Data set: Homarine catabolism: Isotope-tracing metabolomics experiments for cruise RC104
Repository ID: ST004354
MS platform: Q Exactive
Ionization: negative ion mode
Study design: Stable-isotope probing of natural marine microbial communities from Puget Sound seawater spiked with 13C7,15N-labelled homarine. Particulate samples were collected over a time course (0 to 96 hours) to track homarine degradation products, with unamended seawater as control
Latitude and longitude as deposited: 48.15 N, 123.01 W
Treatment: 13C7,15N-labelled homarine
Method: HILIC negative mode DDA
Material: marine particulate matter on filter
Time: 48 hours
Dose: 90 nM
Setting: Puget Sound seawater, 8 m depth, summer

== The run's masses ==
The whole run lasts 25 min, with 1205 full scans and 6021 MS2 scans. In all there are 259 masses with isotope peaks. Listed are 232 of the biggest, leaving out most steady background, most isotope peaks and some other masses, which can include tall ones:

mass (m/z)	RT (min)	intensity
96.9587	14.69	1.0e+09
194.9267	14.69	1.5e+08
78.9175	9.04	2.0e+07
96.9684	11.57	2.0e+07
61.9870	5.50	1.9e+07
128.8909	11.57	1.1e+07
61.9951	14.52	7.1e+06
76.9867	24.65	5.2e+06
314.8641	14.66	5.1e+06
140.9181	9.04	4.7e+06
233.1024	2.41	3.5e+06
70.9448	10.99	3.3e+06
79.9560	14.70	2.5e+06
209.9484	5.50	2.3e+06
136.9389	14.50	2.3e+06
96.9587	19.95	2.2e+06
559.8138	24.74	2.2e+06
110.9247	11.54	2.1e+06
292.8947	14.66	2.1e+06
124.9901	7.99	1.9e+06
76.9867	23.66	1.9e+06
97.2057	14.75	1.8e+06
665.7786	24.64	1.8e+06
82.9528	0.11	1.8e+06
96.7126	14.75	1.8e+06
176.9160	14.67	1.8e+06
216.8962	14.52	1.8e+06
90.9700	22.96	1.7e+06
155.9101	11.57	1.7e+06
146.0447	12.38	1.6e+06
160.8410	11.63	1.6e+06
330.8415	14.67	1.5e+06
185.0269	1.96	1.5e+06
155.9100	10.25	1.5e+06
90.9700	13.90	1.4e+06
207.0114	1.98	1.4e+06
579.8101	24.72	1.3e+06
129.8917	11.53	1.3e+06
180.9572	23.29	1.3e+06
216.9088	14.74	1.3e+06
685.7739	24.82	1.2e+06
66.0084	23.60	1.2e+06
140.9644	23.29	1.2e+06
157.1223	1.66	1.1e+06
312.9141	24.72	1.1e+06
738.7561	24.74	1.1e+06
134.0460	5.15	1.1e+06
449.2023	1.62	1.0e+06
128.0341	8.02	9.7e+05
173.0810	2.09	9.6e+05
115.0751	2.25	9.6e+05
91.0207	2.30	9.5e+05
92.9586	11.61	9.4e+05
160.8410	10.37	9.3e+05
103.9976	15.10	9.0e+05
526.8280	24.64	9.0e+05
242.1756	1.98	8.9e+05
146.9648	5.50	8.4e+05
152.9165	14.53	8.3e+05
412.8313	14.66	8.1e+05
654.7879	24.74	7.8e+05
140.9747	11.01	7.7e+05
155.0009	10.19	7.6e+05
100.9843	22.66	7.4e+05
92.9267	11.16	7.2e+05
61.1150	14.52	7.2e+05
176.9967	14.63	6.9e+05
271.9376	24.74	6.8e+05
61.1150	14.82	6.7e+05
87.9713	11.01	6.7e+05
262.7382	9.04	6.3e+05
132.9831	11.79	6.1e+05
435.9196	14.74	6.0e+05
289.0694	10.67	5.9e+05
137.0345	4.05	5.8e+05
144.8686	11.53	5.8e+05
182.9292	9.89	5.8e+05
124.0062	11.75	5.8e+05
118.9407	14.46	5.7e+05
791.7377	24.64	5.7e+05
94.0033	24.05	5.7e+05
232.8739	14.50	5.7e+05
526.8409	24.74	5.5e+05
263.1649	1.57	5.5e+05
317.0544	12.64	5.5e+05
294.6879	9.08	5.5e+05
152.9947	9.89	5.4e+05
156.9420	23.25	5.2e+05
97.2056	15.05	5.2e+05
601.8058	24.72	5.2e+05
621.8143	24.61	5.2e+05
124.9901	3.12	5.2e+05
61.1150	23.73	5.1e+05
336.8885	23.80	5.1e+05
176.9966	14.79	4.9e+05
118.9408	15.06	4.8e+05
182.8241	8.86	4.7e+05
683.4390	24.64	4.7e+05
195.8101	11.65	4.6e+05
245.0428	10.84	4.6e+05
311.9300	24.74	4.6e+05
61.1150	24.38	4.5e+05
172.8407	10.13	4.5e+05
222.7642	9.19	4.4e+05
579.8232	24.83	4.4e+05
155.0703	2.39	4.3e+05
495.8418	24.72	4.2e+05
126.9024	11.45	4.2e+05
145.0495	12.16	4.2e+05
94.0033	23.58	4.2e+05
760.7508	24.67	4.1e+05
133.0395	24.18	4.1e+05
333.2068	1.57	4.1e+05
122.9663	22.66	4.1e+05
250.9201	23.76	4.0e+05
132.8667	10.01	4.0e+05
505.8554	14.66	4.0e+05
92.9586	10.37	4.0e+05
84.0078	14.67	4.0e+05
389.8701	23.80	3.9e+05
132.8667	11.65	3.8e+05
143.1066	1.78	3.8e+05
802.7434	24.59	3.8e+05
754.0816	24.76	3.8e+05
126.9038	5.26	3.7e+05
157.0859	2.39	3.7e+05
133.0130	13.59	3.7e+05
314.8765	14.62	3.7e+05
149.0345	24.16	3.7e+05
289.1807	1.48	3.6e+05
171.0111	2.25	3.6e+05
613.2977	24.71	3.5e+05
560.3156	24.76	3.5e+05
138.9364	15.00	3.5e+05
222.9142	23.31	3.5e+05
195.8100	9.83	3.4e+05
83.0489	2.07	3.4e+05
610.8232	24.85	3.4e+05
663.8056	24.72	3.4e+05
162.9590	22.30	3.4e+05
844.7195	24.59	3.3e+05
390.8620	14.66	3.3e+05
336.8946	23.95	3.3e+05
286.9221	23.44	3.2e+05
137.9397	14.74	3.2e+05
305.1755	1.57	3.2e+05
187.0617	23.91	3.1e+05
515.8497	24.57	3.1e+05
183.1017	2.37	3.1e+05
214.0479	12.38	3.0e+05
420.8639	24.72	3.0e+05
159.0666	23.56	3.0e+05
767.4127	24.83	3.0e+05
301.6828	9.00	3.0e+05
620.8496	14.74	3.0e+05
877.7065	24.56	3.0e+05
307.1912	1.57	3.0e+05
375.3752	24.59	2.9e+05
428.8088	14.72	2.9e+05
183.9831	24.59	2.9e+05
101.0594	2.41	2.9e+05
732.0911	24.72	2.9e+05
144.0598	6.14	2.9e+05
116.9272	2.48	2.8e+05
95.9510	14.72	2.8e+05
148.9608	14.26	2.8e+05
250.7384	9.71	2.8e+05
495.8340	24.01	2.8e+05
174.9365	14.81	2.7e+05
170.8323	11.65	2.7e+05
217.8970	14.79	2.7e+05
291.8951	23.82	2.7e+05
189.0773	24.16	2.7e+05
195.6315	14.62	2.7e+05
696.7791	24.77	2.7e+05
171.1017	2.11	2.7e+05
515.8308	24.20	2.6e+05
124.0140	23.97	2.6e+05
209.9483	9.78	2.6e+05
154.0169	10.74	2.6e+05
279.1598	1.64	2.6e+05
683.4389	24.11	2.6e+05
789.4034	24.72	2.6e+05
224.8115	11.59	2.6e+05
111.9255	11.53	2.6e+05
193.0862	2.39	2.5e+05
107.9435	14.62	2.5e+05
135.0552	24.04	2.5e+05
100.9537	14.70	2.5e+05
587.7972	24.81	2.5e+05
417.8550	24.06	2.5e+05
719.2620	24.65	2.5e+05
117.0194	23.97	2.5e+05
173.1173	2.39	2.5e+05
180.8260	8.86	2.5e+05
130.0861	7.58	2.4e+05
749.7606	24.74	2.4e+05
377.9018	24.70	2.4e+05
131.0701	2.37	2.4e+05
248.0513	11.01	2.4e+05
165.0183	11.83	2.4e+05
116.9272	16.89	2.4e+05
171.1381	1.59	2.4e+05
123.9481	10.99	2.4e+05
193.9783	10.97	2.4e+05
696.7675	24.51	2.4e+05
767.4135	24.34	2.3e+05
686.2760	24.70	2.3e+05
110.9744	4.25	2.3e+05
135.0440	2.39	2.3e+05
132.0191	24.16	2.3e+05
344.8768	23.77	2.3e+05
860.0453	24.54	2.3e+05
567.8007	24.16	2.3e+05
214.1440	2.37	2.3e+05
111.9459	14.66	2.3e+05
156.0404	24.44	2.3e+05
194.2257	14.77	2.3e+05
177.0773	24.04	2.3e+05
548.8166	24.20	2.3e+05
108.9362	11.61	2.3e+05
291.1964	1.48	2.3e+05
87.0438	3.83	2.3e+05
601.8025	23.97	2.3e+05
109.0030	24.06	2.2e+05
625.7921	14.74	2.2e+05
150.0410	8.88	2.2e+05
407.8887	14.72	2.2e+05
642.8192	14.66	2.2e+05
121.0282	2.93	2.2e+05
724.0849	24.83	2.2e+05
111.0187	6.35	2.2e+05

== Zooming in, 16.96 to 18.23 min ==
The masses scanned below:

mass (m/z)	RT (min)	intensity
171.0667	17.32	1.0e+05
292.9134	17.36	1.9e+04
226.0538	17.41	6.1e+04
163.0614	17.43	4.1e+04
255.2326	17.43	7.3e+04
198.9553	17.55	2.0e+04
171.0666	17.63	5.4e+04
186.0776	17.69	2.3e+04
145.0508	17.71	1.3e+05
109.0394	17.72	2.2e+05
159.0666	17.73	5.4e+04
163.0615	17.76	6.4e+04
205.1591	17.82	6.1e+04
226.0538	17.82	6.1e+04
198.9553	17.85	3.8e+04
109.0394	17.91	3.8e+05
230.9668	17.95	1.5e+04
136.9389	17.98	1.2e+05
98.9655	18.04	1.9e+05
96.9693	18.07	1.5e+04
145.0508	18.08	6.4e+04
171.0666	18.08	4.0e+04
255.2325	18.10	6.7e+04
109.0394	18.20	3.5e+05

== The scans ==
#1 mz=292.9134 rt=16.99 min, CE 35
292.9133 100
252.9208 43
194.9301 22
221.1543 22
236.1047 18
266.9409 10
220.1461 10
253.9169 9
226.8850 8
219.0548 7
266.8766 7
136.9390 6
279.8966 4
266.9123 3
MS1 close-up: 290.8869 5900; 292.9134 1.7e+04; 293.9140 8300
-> Likely inorganic or metal-containing ion.

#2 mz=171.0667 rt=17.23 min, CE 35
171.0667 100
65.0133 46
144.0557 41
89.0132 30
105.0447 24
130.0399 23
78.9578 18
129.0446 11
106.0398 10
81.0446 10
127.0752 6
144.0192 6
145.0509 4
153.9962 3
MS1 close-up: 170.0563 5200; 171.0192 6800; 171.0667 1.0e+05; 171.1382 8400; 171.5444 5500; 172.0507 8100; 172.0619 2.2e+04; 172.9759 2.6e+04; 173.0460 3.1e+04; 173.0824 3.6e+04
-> Ion formula probably C9H7N4-. This spectrum alone may not be enough to confirm it.

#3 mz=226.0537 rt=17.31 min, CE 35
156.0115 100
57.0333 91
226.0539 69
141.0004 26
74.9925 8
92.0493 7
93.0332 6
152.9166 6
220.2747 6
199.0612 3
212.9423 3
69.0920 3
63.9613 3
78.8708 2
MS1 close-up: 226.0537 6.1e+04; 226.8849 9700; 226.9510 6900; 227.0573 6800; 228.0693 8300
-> Ion formula probably C10H12NO3S-. This spectrum alone may not be enough to confirm it.

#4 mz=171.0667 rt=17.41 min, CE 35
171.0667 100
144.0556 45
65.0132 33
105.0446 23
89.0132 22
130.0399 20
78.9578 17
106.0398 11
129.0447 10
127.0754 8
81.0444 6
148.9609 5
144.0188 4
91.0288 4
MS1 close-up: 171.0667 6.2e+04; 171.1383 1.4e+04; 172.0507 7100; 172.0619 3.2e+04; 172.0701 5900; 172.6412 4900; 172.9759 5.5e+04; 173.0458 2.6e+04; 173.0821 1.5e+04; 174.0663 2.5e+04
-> Ion formula probably C9H7N4-. This spectrum alone may not be enough to confirm it.

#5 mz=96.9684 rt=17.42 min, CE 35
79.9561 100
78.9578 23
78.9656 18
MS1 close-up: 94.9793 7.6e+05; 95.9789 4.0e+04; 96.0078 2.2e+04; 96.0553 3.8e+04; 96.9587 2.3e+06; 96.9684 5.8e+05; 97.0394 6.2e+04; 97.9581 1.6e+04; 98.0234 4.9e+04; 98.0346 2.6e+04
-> Likely inorganic or metal-containing ion. This scan alone may not settle the call. The spectrum may be mixed.

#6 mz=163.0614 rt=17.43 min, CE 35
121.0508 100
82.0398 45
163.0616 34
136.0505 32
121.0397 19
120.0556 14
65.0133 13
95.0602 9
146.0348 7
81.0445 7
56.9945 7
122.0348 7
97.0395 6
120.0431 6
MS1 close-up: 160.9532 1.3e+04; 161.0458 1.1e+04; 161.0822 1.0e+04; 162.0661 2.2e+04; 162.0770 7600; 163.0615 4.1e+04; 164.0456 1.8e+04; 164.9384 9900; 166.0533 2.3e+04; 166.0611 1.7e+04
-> Mass differences fit HCN to 136.0505, C2H2O to 121.0508, HNCO to 120.0556.

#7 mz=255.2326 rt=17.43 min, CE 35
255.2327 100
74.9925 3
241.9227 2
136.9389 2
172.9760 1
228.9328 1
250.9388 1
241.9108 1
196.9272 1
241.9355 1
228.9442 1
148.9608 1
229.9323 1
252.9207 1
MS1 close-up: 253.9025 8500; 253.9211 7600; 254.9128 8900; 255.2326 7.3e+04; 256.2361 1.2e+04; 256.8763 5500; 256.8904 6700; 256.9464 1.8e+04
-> Ion formula probably C16H31O2-.

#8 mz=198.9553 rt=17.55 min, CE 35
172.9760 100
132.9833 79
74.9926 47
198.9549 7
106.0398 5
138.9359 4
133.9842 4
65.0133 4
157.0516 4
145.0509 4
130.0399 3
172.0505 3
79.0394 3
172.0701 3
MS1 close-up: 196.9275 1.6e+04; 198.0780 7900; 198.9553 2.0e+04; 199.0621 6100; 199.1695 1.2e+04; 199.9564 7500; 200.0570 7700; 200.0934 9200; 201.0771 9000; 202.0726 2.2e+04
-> Likely inorganic or metal-containing ion.

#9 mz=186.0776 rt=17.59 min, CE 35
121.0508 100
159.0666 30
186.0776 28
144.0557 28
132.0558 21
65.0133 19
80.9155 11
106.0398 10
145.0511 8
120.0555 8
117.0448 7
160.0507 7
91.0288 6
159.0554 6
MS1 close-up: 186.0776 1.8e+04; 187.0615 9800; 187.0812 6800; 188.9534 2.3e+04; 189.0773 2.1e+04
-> Mass differences fit HCN to 159.0666. Small ions: 145.0511 C6H9O4-.

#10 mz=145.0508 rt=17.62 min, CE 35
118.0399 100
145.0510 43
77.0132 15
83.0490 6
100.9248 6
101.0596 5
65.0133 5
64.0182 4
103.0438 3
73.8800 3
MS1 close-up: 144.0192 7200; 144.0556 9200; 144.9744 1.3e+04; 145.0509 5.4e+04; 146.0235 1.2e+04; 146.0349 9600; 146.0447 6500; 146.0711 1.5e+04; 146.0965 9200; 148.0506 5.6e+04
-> Ion formula probably C6H9O4-. This spectrum alone may not be enough to confirm it. Some main peaks are unassigned, so the spectrum may be mixed.

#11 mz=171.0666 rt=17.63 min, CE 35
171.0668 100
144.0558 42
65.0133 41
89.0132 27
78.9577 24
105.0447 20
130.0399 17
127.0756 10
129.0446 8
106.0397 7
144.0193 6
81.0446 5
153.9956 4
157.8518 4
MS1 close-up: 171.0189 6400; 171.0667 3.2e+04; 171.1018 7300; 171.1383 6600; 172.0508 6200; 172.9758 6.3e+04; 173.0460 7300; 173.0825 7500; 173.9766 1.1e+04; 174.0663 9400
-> Ion formula probably C9H7N4-. This spectrum alone may not be enough to confirm it.

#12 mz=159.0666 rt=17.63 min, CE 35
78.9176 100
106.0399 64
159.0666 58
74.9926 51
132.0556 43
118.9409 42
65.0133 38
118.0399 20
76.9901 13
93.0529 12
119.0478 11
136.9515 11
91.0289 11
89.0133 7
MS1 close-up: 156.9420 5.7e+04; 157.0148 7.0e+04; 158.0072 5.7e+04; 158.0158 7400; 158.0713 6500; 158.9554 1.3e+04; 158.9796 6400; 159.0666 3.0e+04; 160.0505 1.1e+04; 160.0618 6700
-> Ion formula probably C8H7N4-. This spectrum alone may not be enough to confirm it.

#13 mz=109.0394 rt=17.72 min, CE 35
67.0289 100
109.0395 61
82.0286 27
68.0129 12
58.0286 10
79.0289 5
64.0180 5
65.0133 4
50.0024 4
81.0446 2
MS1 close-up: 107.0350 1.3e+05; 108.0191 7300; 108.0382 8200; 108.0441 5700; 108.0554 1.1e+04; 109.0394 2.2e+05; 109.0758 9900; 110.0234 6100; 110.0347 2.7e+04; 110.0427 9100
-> Mass differences fit HCN to 82.0286, C2H2O to 67.0289.

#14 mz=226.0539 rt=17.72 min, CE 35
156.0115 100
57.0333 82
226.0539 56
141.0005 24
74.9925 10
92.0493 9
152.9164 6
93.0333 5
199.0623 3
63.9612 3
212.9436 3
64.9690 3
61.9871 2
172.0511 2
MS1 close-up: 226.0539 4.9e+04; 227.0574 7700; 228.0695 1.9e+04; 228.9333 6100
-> Ion formula probably C10H12NO3S-. This spectrum alone may not be enough to confirm it.

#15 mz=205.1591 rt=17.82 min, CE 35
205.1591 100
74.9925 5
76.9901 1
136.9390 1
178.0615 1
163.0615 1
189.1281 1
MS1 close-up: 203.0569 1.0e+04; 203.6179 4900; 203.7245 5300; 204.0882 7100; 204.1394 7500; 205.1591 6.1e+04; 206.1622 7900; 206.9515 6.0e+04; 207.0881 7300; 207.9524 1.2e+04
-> Ion formula probably C14H21O-. This scan alone may not settle the call.

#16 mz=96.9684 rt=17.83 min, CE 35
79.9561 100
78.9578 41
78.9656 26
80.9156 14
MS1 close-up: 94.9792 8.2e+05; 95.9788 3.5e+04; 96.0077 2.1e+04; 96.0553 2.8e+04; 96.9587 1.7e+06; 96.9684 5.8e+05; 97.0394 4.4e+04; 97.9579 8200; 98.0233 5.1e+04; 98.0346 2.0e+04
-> Likely inorganic or metal-containing ion. This scan alone may not settle the call. The spectrum may be mixed.

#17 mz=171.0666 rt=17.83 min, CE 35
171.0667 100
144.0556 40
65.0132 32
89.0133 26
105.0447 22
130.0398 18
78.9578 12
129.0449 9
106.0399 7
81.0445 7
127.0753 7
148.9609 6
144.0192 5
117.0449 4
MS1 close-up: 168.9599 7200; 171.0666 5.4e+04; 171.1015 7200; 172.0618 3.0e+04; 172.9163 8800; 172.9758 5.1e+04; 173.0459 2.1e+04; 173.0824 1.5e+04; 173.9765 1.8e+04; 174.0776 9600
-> Ion formula probably C9H7N4-. This spectrum alone may not be enough to confirm it.

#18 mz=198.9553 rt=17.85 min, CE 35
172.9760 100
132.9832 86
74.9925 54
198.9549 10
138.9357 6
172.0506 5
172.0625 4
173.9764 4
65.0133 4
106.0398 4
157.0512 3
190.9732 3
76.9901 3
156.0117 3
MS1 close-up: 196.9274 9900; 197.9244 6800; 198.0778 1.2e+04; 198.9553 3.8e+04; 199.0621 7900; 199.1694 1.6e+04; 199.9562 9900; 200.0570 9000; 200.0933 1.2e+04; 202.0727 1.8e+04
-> Likely inorganic or metal-containing ion.

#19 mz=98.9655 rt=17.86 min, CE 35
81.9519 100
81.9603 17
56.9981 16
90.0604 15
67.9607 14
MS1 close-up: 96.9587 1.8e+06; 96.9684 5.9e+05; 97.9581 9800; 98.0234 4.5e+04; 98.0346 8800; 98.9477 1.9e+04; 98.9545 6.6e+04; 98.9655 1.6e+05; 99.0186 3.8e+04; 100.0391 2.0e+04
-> Likely inorganic or metal-containing ion.

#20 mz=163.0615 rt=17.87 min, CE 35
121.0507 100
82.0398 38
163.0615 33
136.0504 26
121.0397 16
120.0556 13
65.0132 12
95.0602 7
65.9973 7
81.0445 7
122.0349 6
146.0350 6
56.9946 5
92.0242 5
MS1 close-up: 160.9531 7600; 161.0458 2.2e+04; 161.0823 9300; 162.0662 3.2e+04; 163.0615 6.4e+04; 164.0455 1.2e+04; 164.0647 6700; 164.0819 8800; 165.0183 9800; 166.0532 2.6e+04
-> Ion formula probably C7H7N4O-. This ion alone may not settle the call.

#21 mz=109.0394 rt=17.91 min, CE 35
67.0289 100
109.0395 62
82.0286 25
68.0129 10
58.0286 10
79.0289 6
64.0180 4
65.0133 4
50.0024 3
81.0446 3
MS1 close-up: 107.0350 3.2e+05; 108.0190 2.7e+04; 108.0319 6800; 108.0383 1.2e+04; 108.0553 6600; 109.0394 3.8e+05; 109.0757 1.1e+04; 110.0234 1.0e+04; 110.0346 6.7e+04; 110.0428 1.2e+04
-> Mass differences fit HCN to 82.0286, C2H2O to 67.0289.

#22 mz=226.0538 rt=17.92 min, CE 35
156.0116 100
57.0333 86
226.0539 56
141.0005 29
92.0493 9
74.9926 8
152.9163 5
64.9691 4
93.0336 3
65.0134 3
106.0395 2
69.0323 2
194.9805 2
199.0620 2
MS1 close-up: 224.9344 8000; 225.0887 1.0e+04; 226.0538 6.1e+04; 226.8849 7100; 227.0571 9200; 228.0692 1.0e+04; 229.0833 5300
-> Ion formula probably C10H12NO3S-. This spectrum alone may not be enough to confirm it.

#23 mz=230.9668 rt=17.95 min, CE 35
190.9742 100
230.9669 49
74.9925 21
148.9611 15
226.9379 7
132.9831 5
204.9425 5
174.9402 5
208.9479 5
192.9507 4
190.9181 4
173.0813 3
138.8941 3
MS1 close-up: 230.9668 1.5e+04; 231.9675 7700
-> Likely inorganic or metal-containing ion.

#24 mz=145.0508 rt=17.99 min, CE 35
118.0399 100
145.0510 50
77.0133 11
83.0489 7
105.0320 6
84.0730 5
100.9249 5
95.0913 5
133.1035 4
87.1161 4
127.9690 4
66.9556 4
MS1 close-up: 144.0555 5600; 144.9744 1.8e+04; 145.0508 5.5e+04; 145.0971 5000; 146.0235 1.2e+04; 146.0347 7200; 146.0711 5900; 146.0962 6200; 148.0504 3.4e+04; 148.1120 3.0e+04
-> Ion formula probably C6H9O4-. This scan alone may not settle the call. Some main peaks are unassigned, so the spectrum may be mixed.

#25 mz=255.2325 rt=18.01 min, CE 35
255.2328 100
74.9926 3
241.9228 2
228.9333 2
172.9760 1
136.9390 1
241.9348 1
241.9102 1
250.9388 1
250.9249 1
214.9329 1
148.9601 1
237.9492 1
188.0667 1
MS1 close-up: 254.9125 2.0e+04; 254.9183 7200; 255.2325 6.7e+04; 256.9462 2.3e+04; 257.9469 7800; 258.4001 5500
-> Ion formula probably C16H31O2-.

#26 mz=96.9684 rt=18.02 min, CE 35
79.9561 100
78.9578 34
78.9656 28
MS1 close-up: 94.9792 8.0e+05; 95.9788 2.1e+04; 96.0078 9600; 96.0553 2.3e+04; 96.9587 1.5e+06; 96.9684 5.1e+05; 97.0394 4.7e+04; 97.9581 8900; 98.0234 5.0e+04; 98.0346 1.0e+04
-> Likely inorganic or metal-containing ion. This scan alone may not settle the call. The spectrum may be mixed.

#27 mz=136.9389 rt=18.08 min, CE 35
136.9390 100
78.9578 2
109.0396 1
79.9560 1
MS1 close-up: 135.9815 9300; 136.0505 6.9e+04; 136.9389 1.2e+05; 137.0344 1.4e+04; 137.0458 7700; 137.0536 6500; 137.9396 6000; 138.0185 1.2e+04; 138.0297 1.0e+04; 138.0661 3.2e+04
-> Likely inorganic or metal-containing ion.

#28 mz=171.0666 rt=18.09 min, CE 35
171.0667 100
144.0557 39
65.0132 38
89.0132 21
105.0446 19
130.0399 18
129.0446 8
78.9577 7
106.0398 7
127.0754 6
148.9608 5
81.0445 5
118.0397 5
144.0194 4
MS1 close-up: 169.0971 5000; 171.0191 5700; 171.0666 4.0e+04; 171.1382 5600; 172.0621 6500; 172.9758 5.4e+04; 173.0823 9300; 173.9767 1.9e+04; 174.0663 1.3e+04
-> Ion formula probably C9H7N4-. This spectrum alone may not be enough to confirm it.

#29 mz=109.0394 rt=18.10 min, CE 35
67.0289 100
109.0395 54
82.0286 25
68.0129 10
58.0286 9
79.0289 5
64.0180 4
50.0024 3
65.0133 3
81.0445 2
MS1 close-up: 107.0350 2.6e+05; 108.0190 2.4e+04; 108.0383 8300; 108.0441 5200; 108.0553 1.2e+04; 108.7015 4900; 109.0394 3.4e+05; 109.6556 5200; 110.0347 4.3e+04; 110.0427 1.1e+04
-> Mass differences fit HCN to 82.0286, C2H2O to 67.0289.

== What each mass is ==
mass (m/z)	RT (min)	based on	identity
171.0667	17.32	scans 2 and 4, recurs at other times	tentatively C9H7N4- (perhaps background, or a peak's tail)
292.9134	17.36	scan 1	probably an inorganic or metal-containing ion
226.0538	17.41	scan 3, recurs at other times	tentatively C10H12NO3S- (perhaps background, or a peak's tail)
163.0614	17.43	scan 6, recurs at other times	not assigned (perhaps background, or a peak's tail)
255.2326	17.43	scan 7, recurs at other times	tentatively C16H31O2- (perhaps background, or a peak's tail)
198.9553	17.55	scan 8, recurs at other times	probably an inorganic or metal-containing ion (perhaps background, or a peak's tail)
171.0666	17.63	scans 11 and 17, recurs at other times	tentatively C9H7N4- (perhaps background, or a peak's tail)
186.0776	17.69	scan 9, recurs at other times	not assigned (perhaps background, or a peak's tail)
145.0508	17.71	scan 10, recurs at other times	tentatively C6H9O4- (the spectrum may be mixed) (perhaps background, or a peak's tail)
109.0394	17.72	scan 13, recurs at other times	not assigned (perhaps background, or a peak's tail)
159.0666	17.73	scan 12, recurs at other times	tentatively C8H7N4- (perhaps background, or a peak's tail)
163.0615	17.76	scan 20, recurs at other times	tentatively C7H7N4O- (perhaps background, or a peak's tail)
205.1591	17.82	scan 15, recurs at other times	tentatively C14H21O- (perhaps background, or a peak's tail)
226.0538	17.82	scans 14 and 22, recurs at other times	tentatively C10H12NO3S- (perhaps background, or a peak's tail)
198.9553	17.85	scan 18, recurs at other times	probably an inorganic or metal-containing ion (perhaps background, or a peak's tail)
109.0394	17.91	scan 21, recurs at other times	not assigned (perhaps background, or a peak's tail)
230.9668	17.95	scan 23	probably an inorganic or metal-containing ion
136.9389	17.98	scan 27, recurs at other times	probably an inorganic or metal-containing ion (perhaps background, or a peak's tail)
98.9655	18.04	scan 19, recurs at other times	probably an inorganic or metal-containing ion (perhaps background, or a peak's tail)
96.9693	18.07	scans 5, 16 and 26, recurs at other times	probably an inorganic or metal-containing ion (perhaps background, or a peak's tail)
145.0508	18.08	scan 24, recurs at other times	tentatively C6H9O4- (the spectrum may be mixed) (perhaps background, or a peak's tail)
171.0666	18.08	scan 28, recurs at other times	tentatively C9H7N4- (perhaps background, or a peak's tail)
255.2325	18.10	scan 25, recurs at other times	tentatively C16H31O2- (perhaps background, or a peak's tail)
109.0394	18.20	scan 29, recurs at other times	not assigned (perhaps background, or a peak's tail)